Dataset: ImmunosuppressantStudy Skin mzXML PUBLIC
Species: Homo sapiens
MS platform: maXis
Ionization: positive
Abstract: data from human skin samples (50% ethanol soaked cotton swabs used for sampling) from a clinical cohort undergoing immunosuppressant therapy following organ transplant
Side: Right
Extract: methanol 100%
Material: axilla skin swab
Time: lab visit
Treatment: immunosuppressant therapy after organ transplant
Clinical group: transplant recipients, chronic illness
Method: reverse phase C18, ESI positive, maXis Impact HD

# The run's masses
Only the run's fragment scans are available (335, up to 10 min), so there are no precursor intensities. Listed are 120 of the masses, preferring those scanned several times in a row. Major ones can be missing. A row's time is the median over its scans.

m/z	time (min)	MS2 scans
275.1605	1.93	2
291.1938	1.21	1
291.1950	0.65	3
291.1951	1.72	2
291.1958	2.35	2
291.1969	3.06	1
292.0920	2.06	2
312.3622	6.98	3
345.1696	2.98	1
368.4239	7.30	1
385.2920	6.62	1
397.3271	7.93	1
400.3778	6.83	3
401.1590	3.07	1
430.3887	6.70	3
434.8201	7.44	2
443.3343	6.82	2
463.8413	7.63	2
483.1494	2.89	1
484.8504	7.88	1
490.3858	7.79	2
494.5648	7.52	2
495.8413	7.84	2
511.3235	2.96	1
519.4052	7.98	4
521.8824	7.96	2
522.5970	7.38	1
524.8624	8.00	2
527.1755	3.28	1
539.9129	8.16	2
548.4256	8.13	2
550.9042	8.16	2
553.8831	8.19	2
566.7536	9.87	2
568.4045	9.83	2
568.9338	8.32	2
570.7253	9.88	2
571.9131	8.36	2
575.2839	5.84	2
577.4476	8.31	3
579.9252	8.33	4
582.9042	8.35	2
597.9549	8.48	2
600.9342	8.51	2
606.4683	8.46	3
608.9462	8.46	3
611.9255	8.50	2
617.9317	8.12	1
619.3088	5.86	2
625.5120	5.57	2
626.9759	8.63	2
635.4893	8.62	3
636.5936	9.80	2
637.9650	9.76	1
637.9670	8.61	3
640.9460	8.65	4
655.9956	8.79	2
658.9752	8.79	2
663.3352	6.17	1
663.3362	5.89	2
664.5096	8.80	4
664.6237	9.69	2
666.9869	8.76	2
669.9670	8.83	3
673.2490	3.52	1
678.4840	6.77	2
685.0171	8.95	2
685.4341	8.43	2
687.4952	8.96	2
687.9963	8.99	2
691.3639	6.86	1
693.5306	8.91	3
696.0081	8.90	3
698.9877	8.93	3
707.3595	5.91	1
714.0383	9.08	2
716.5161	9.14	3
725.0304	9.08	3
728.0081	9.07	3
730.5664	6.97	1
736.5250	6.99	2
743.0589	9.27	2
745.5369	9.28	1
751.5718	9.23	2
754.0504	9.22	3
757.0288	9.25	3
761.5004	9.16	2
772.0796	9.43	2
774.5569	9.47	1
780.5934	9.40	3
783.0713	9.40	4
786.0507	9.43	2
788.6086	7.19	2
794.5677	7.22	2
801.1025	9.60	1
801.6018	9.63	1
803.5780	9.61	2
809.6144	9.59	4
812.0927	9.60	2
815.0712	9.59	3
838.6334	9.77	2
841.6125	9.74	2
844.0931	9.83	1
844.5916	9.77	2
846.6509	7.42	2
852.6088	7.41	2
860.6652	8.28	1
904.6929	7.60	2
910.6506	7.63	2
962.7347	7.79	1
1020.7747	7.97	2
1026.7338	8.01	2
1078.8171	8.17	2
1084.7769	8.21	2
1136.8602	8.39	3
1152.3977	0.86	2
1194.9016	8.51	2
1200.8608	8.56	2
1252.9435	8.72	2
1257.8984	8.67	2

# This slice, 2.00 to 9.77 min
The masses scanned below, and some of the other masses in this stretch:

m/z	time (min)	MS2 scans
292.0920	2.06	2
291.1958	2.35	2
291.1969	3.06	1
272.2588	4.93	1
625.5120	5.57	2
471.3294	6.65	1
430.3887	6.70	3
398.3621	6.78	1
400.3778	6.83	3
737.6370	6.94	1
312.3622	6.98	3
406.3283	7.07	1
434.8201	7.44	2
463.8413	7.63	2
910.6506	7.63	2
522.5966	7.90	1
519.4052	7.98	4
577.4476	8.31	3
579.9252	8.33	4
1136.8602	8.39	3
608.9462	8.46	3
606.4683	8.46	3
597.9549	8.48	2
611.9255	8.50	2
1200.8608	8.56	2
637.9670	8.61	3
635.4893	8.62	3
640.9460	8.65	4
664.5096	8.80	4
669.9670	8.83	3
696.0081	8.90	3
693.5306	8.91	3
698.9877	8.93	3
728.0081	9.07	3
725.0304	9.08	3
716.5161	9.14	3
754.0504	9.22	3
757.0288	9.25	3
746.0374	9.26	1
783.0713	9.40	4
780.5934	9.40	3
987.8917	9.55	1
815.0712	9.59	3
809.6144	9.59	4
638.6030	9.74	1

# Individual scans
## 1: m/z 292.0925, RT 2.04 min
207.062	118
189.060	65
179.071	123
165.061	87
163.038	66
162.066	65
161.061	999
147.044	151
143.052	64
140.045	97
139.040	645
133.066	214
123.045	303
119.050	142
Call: Tentative formulas, best first: C13H14N3O5+, score 0.65. If right, neutral C13H13N3O5, [M+H]+. Under C13H14N3O5+: assigned ions: 179.071 C10H11O3+, 163.038 C9H7O3+, 161.061 C10H9O2+, 147.044 C9H7O2+, 139.040 C7H7O3+, 123.045 C7H7O2+, 119.050 C8H7O+.

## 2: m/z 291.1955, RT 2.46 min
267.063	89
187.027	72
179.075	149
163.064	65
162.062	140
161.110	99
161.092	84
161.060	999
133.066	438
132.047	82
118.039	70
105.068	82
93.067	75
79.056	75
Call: The ion is C18H27O3+. This scan alone may not settle the call. (p = 0.92).
Peak assignments: m/z 133.066 C9H9O+ | m/z 161.060 C10H9O2+
Candidates for C18H26O3 [M+H]+, with the chance of each: octyl 3-(4-methoxyphenyl)prop-2-enoate, CCCCCCCCOC(=O)C=Cc1ccc(OC)cc1 17% | Octinoxate, CCCCC(CC)COC(=O)C=Cc1ccc(OC)cc1 4% | other 79%

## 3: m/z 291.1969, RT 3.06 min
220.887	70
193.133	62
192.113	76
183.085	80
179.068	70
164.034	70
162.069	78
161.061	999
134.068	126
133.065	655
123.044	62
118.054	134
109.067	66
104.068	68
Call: The ion is C18H27O3+. This scan alone may not settle the call.

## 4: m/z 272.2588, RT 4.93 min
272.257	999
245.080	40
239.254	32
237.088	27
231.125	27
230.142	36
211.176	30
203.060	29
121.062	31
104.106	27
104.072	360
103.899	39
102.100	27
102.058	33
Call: The ion is C16H34NO2+.

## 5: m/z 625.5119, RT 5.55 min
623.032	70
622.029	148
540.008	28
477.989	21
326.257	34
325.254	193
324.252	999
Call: C34H70N2NaO6+; most likely C17H35NO3 as [2M+Na]+. No structure assigned. Another ion of the same compound would help confirm this. (p = 0.71)

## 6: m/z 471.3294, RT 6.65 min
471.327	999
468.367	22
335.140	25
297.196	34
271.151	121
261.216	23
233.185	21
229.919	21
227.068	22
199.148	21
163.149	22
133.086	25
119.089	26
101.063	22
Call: Low-mass fragments fit 163.149 C12H19+, 133.086 C6H13O3+.

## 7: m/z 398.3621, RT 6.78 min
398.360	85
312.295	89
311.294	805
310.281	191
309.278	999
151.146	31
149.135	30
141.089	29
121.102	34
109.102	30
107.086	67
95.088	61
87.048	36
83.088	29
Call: Best ion formula, uncertain: C24H48NO3+. This scan alone may not settle the call. (p = 0.88).
Peak assignments: m/z 107.086 C8H11+ | m/z 309.278 C20H37O2+ | m/z 311.294 C20H39O2+ | m/z 398.360 C24H48NO3+ precursor
Candidates for C24H48NO3 [M]+, with the chance of each: CCCCCCCCC=CCCCCCCCC(=O)OCC[N+](C)(C)CCO 37% | other 63%

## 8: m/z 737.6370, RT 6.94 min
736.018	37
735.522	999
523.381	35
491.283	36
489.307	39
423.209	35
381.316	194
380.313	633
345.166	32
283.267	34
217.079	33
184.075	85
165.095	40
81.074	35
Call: Best ion formula, uncertain: C42H86N2NaO6+. Another ion of the same compound would help confirm this.

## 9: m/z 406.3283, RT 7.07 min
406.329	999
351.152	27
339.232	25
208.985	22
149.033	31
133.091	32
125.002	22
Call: Best ion formula, uncertain: C23H45NNaO3+. Another ion of the same compound would help confirm this.

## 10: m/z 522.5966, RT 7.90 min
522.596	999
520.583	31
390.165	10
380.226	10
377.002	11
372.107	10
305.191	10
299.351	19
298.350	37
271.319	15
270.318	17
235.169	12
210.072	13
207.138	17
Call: The ion is C36H76N+.

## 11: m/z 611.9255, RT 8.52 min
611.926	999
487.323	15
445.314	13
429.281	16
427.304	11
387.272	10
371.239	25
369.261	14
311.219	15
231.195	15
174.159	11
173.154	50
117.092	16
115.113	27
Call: Low-mass fragments fit 117.092 C6H13O2+.

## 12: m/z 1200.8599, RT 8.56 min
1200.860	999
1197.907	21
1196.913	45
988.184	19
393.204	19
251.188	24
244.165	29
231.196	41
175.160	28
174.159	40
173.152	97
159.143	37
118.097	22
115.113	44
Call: Low-mass fragments fit 118.097 C4H12N3O+, 115.113 C7H15O+.

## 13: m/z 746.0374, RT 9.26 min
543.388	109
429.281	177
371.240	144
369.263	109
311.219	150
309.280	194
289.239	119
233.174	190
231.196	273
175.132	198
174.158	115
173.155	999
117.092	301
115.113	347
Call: Low-mass fragments fit 117.092 C6H13O2+.

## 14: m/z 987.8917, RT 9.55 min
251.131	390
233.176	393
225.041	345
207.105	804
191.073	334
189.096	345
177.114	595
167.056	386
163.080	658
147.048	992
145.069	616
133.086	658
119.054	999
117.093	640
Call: Low-mass fragments fit 133.086 C6H13O3+.

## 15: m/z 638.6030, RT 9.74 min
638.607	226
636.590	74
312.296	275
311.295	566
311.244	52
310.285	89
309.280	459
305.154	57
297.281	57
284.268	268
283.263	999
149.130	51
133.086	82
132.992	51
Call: Best ion formula, uncertain: C40H80NO4+. (p = 0.85).
Peak assignments: m/z 283.263 C18H35O2+ | m/z 297.281 C19H37O2+ | m/z 309.280 C20H37O2+ | m/z 311.295 C20H39O2+ | m/z 638.607 C40H80NO4+ precursor

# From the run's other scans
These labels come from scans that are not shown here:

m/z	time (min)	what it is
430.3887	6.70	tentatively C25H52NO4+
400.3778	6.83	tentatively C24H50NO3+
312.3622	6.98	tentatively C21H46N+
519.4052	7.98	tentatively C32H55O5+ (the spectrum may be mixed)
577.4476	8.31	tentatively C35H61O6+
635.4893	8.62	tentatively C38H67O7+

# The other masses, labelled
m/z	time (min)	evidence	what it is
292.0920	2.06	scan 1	no label
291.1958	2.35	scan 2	probably C18H27O3+
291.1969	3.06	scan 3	probably C18H27O3+
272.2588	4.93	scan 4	probably C16H34NO2+
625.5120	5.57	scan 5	probably C17H35NO3 [2M+Na]+
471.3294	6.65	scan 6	no label
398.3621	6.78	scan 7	tentatively C24H48NO3+
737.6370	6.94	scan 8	tentatively C42H86N2NaO6+
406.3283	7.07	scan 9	tentatively C23H45NNaO3+
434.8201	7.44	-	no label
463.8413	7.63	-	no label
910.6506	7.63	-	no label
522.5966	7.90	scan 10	probably C36H76N+
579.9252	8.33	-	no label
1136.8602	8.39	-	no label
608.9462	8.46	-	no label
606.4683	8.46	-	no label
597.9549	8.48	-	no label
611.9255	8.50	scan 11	no label
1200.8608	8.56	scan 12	no label
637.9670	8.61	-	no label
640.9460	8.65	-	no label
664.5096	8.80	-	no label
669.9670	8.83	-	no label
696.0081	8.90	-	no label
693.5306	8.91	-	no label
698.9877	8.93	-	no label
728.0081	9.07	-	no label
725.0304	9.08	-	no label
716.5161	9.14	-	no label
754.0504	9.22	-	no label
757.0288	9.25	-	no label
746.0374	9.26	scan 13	no label
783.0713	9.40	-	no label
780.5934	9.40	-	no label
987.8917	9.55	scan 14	no label
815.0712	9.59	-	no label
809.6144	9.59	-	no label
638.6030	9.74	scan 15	tentatively C40H80NO4+